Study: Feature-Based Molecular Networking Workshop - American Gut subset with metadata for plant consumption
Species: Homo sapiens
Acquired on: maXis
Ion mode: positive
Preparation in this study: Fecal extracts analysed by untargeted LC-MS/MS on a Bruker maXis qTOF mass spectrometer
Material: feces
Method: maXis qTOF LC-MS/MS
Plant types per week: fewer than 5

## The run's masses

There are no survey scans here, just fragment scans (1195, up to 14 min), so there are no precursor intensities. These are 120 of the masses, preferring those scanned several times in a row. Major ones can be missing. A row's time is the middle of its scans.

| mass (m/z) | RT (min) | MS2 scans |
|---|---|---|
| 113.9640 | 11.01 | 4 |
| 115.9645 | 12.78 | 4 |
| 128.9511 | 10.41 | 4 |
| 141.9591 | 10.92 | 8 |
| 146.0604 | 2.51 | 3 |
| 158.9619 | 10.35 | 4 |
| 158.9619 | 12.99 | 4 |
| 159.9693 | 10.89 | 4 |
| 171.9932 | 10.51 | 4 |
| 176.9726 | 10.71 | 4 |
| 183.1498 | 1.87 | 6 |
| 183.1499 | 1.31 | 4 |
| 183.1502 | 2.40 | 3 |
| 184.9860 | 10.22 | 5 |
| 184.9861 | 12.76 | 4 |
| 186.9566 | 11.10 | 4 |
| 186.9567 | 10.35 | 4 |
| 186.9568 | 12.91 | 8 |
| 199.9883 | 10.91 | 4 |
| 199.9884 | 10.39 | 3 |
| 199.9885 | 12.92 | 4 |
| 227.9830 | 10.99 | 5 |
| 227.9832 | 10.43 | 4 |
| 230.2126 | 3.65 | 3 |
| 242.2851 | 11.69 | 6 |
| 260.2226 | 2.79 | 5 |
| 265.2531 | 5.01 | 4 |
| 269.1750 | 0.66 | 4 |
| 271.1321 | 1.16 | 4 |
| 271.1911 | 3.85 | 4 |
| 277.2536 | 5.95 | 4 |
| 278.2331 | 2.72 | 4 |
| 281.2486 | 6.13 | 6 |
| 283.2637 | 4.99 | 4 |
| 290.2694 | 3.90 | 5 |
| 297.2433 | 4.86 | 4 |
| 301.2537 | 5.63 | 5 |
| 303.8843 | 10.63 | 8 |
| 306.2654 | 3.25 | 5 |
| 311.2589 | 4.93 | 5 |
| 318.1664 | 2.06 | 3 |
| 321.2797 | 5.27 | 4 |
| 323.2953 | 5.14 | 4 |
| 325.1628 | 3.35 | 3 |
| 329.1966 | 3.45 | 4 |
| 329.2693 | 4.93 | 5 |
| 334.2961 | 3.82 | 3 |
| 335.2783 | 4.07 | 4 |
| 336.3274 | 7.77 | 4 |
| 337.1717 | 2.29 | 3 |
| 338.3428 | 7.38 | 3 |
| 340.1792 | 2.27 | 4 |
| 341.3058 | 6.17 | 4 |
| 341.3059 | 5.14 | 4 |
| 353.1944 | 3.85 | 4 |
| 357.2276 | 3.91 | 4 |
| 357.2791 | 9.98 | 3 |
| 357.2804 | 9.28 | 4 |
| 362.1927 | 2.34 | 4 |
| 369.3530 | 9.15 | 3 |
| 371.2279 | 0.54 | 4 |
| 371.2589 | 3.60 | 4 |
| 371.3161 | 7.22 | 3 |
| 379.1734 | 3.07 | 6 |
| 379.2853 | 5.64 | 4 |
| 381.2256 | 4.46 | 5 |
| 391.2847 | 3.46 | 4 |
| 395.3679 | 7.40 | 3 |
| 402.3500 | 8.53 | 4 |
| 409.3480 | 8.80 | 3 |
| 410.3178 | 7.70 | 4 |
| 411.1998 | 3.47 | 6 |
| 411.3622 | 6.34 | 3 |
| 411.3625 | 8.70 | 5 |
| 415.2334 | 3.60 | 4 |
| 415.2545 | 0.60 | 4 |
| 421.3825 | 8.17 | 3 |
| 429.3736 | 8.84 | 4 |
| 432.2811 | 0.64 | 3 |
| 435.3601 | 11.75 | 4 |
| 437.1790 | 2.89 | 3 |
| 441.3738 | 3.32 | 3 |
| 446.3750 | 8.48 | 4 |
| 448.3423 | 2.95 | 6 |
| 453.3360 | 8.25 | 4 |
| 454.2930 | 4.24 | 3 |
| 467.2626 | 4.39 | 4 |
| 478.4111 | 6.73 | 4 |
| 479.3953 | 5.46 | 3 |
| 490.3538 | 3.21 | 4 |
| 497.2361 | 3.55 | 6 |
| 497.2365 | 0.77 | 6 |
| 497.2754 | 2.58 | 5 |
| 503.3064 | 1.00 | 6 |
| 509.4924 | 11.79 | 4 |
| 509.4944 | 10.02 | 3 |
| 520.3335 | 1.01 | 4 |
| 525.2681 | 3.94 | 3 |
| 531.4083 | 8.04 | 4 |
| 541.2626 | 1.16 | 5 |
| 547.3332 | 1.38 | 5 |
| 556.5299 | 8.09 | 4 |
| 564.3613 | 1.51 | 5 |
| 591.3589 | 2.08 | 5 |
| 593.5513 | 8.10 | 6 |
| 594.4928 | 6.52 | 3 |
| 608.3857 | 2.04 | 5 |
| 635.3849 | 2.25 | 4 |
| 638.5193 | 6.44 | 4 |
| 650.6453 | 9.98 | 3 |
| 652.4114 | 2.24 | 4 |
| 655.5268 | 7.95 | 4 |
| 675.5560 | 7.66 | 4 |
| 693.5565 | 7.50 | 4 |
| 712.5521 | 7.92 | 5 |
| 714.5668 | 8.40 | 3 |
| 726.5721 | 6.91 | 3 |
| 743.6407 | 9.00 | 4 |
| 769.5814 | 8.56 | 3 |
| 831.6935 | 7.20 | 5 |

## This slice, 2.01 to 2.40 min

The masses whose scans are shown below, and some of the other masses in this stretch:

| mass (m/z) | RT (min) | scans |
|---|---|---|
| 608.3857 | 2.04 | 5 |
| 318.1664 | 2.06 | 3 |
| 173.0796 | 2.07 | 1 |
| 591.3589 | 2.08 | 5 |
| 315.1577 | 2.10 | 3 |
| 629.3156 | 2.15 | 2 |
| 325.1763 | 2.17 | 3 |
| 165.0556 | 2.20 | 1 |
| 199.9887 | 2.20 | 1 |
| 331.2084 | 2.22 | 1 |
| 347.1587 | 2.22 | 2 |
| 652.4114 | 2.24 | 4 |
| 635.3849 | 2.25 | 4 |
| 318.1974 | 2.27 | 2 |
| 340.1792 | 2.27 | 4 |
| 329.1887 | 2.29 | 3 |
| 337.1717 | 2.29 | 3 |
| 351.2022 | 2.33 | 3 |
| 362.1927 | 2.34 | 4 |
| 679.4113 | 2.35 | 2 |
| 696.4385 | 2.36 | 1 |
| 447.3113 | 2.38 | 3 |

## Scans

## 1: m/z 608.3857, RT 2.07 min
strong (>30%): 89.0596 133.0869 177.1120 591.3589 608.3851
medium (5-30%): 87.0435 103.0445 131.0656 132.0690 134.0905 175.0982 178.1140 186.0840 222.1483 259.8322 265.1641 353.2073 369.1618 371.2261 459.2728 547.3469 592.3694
Ion formula C26H58NO14+; adduct and structure open. Class: Organooxygen compounds.
Assigned peaks: 87.0435 C4H7O2+ | 89.0596 C4H9O2+ | 133.0869 C6H13O3+ | 175.0982 C8H15O4+ | 177.1120 C8H17O4+ | 222.1483 C13H20NO2+ | 265.1641 C12H25O6+ | 371.2261 C16H35O9+ | 591.3589 C26H55O14+ | 608.3851 C26H58NO14+ precursor

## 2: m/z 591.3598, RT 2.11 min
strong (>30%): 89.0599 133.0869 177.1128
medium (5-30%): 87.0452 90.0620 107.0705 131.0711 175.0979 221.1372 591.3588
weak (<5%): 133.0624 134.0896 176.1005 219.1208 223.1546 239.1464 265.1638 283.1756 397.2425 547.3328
C26H54O14, [M+H]+: HO-PEG13-OH or an isomer (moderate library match). OCCOCCOCCOCCOCCOCCOCCOCCOCCOCCOCCOCCOCCO.
Assigned peaks: 87.0452 C4H7O2+ | 89.0599 C4H9O2+ | 131.0711 C6H11O3+ | 133.0869 C6H13O3+ | 175.0979 C8H15O4+ | 177.1128 C8H17O4+ | 223.1546 C10H23O5+ | 265.1638 C12H25O6+ | 591.3588 C26H55O14+ precursor

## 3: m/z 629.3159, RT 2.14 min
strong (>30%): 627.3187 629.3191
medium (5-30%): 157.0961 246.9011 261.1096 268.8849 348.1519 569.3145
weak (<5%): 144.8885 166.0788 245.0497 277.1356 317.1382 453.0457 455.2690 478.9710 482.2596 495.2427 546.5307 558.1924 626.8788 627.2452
Appears at about the same time as scan 2, and together they fit one molecule, C26H54O14, as [M+H]+ there and [M+K]+ here. The ion is then C26H54KO14+.

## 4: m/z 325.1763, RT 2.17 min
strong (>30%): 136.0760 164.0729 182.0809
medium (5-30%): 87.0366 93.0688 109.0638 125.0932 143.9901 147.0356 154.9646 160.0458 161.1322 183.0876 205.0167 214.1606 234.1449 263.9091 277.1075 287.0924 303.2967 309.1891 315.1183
Tentative composition C16H25N2O5+.

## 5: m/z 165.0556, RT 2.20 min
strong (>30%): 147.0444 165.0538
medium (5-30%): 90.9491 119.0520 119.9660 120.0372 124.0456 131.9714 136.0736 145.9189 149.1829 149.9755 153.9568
Ion formula C9H9O3+; adduct and structure open.
Assigned peaks: 147.0444 C9H7O2+ | 165.0538 C9H9O3+ precursor

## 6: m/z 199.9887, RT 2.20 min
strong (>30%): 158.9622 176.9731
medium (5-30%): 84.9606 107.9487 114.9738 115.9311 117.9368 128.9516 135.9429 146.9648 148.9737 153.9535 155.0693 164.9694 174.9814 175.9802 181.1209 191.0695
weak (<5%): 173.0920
Reads as inorganic or metal-containing ion.

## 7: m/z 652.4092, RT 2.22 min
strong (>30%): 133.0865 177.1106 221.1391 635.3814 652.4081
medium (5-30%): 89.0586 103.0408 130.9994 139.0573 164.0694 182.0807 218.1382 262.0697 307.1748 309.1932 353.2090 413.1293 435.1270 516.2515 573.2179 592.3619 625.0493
Tentative composition C28H62NO15+.

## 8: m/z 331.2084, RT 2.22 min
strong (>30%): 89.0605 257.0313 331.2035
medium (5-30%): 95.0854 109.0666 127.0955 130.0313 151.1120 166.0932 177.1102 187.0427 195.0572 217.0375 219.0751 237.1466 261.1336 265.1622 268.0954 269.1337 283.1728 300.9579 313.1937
By mass alone: 95.0854 C7H11+, 89.0605 C4H9O2+. Commonly read as 89.0605 (polyethylene glycol unit), though other structures fit.

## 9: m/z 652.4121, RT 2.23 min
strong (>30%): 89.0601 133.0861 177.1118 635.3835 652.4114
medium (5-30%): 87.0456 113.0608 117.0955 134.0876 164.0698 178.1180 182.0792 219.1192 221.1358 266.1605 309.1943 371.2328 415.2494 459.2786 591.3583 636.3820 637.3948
Ion formula C28H62NO15+; adduct and structure open. Class: Organooxygen compounds.
Assigned peaks: 89.0601 C4H9O2+ | 113.0608 C6H9O2+ | 133.0861 C6H13O3+ | 164.0698 C9H10NO2+ | 177.1118 C8H17O4+ | 266.1605 C11H24NO6+ | 459.2786 C20H43O11+ | 591.3583 C26H55O14+ | 635.3835 C28H59O15+ | 636.3820 C27H58NO15+ | 652.4114 C28H62NO15+ precursor

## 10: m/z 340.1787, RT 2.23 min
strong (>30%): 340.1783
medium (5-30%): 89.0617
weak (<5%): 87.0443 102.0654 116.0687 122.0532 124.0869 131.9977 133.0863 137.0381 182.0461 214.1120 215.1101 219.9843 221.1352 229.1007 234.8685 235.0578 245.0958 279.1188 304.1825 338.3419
By mass alone: 102.0654 C3H8N3O+, 87.0443 C4H7O2+.

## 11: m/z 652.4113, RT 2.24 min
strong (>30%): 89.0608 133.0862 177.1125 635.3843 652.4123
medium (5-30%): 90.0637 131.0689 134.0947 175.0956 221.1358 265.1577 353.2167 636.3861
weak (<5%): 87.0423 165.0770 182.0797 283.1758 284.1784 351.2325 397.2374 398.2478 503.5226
Ion formula C28H62NO15+; adduct and structure open. Class: Organooxygen compounds.
Assigned peaks: 89.0608 C4H9O2+ | 133.0862 C6H13O3+ | 177.1125 C8H17O4+ | 265.1577 C19H21O+ | 353.2167 C16H33O8+ | 635.3843 C28H59O15+ | 652.4123 C28H62NO15+ precursor

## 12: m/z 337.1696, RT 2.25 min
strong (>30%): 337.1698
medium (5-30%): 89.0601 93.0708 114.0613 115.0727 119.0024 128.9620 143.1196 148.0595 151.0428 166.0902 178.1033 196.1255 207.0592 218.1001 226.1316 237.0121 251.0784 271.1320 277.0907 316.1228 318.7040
By mass alone: 93.0708 C7H9+, 89.0601 C4H9O2+. Commonly read as 89.0601 (polyethylene glycol unit), though other structures fit.

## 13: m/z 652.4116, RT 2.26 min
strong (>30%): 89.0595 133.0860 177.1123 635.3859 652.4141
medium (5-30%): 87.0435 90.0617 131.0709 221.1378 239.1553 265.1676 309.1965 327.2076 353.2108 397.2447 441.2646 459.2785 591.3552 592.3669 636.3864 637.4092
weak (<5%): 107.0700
Ion formula C28H62NO15+; adduct and structure open.
Assigned peaks: 87.0435 C4H7O2+ | 89.0595 C4H9O2+ | 107.0700 C4H11O3+ | 131.0709 C6H11O3+ | 133.0860 C6H13O3+ | 177.1123 C8H17O4+ | 221.1378 C10H21O5+ | 353.2108 C23H29O3+ | 459.2785 C20H43O11+ | 635.3859 C28H59O15+ | 652.4141 C28H62NO15+ precursor

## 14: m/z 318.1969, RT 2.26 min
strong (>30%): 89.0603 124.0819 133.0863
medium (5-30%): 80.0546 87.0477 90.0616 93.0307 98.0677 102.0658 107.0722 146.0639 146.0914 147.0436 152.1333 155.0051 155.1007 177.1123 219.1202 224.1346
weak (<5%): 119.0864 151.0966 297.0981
By mass alone: 102.0658 C3H8N3O+, 89.0603 C4H9O2+. Commonly read as 89.0603 (polyethylene glycol unit), though other structures fit.

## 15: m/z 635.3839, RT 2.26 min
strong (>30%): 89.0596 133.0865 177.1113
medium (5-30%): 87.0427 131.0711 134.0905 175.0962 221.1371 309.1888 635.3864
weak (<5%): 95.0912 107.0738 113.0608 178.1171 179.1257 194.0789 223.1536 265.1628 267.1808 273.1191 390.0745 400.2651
Likely HO-PEG14-OH, OCCOCCOCCOCCOCCOCCOCCOCCOCCOCCOCCOCCOCCOCCO (C28H58O15, [M+H]+).
Chance of each structure for C28H58O15 [M+H]+: HO-PEG14-OH, OCCOCCOCCOCCOCCOCCOCCOCCOCCOCCOCCOCCOCCOCCO, p=79% | not listed, p=21%
Assigned peaks: 89.0596 C4H9O2+ (piece *CCOCCO) | 131.0711 C6H11O3+ | 133.0865 C6H13O3+ (piece *CCOCCOCCO) | 175.0962 C8H15O4+ | 177.1113 C8H17O4+ (piece *CCOCCOCCOCCO) | 635.3864 C28H59O15+ precursor

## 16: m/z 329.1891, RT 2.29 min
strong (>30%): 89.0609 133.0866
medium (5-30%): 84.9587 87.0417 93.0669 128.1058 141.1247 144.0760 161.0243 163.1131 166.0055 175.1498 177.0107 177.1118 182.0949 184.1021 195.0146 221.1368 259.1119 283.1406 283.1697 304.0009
By mass alone: 163.1131 C11H15O+, 144.0760 C5H10N3O2+, 89.0609 C4H9O2+. Commonly read as 89.0609 (polyethylene glycol unit), though other structures fit.

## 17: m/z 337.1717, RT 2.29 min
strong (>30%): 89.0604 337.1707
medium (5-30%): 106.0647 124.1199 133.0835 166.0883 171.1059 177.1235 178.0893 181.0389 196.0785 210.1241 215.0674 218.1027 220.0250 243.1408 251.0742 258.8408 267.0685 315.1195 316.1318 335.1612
By mass alone: 89.0604 C4H9O2+. Commonly read as 89.0604 (polyethylene glycol unit), though other structures fit.

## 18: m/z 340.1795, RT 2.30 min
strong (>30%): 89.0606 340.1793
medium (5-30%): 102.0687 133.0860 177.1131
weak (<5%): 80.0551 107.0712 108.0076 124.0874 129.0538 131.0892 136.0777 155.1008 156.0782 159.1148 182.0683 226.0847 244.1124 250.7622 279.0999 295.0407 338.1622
By mass alone: 89.0606 C4H9O2+. Commonly read as 89.0606 (polyethylene glycol unit), though other structures fit. Candidate ion formulas, none certain: C14H30NO6S+ 0.14.

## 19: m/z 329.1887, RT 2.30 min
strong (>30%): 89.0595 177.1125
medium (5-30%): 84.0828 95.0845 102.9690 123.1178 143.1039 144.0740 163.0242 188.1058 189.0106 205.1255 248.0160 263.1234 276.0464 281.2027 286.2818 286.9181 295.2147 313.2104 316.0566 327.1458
By mass alone: 123.1178 C9H15+, 89.0595 C4H9O2+. Commonly read as 89.0595 (polyethylene glycol unit), though other structures fit.

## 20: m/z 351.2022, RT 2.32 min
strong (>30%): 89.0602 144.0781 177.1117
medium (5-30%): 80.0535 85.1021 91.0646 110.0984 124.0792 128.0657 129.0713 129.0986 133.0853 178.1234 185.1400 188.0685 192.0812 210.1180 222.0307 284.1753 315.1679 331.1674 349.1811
By mass alone: 129.0713 C10H9+, 89.0602 C4H9O2+, 85.1021 C6H13+. Commonly read as 89.0602 (polyethylene glycol unit), though other structures fit. Candidate ion formulas, none certain: C16H31O8+ 0.41.

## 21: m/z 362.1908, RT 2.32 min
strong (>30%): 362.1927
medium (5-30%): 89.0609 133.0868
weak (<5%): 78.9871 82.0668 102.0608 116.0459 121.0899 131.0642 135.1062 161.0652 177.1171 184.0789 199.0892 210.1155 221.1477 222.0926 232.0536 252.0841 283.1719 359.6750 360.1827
By mass alone: 133.0868 C6H13O3+, 89.0609 C4H9O2+. Commonly read as 133.0868 (polyethylene glycol unit), 89.0609 (polyethylene glycol unit), though other structures fit.

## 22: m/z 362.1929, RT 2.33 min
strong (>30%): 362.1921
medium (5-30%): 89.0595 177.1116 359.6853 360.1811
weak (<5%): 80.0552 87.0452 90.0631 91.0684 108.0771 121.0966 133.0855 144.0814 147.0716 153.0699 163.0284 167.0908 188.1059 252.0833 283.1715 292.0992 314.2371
By mass alone: 144.0814 C10H10N+, 121.0966 C4H13N2O2+, 89.0595 C4H9O2+, 87.0452 C4H7O2+. Commonly read as 89.0595 (polyethylene glycol unit), though other structures fit.

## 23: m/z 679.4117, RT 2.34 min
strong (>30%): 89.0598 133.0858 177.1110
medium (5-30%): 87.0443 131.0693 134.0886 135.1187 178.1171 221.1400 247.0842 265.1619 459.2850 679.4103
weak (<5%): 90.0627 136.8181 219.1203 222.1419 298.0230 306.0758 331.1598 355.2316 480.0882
Tentative composition C30H63O16+. Another ion of the same compound would help confirm this.
Assigned peaks: 87.0443 C4H7O2+ | 89.0598 C4H9O2+ | 133.0858 C6H13O3+ | 221.1400 C10H21O5+ | 331.1598 C12H27O10+ | 355.2316 C16H35O8+ | 679.4103 C30H63O16+ precursor

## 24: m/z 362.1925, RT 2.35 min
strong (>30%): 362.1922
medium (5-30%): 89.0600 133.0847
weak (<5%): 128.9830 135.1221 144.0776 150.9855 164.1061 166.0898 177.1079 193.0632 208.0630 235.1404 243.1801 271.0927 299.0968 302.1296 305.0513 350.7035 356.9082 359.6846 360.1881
By mass alone: 89.0600 C4H9O2+. Commonly read as 89.0600 (polyethylene glycol unit), though other structures fit.

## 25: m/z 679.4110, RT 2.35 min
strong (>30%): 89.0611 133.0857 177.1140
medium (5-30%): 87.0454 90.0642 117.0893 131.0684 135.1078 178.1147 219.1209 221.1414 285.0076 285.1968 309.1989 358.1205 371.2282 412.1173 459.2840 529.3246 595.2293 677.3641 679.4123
Tentative composition C30H63O16+. Another ion of the same compound would help confirm this.
Assigned peaks: 87.0454 C4H7O2+ | 89.0611 C4H9O2+ | 133.0857 C6H13O3+ | 285.0076 C7H9O12+ | 371.2282 C16H35O9+ | 459.2840 C20H43O11+ | 529.3246 C24H49O12+ | 679.4123 C30H63O16+ precursor

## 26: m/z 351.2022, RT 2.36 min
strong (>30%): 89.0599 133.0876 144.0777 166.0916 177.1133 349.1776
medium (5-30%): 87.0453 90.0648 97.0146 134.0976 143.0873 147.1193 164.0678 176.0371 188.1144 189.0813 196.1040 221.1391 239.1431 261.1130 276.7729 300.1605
By mass alone: 134.0976 C9H12N+, 89.0599 C4H9O2+, 87.0453 C4H7O2+. Commonly read as 89.0599 (polyethylene glycol unit), though other structures fit.

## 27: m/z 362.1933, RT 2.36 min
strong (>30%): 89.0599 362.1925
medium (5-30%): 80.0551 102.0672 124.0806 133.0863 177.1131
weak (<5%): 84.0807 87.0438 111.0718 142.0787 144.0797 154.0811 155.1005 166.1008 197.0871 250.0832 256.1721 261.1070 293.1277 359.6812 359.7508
By mass alone: 89.0599 C4H9O2+, 87.0438 C4H7O2+, 84.0807 C5H10N+. Commonly read as 89.0599 (polyethylene glycol unit), though other structures fit.

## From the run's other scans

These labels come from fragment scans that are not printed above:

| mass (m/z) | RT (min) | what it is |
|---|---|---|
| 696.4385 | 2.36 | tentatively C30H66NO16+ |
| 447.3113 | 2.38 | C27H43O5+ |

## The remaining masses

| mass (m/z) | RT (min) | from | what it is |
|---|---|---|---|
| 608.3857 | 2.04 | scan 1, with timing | probably [M+NH4]+ of the molecule that gives 591.3589 (tentatively HO-PEG13-OH or an isomer), usually a lab contaminant |
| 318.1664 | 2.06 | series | likely a PEG-type polymer or detergent, one of a series 44.026 Da apart in neutral mass |
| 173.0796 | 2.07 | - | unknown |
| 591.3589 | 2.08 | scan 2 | tentatively HO-PEG13-OH or an isomer, C26H54O14 [M+H]+, usually a lab contaminant |
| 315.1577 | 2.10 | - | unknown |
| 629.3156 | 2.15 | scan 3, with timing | probably [M+K]+ of the molecule that gives 591.3589 (tentatively HO-PEG13-OH or an isomer), usually a lab contaminant |
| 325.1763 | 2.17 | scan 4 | tentatively C16H25N2O5+ |
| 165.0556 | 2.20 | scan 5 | C9H9O3+ |
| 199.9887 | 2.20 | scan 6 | probably an inorganic or metal-containing ion |
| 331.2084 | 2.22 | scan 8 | unknown |
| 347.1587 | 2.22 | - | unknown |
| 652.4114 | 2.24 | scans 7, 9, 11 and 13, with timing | probably [M+NH4]+ of the molecule that gives 635.3849 (likely HO-PEG14-OH), usually a lab contaminant |
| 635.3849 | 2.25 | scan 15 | likely HO-PEG14-OH, C28H58O15 [M+H]+, usually a lab contaminant |
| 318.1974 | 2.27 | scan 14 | unknown |
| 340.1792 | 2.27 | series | likely a PEG-type polymer or detergent, one of a series 44.026 Da apart in neutral mass |
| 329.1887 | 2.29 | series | likely a PEG-type polymer or detergent, one of a series 44.026 Da apart in neutral mass |
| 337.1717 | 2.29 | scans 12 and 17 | unknown |
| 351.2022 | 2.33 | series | likely a PEG-type polymer or detergent, one of a series 44.026 Da apart in neutral mass |
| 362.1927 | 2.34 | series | likely a PEG-type polymer or detergent, one of a series 44.026 Da apart in neutral mass |
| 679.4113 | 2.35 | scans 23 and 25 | tentatively C30H63O16+ |

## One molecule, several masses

- At 2.08 min, 3 masses probably come from one molecule, tentatively HO-PEG13-OH or an isomer (C26H54O14), usually a lab contaminant: 591.3589 [M+H]+, 608.3857 [M+NH4]+ and 629.3156 [M+K]+.
- At 2.25 min, 2 masses probably come from one molecule, likely HO-PEG14-OH (C28H58O15), usually a lab contaminant: 635.3849 [M+H]+ and 652.4114 [M+NH4]+.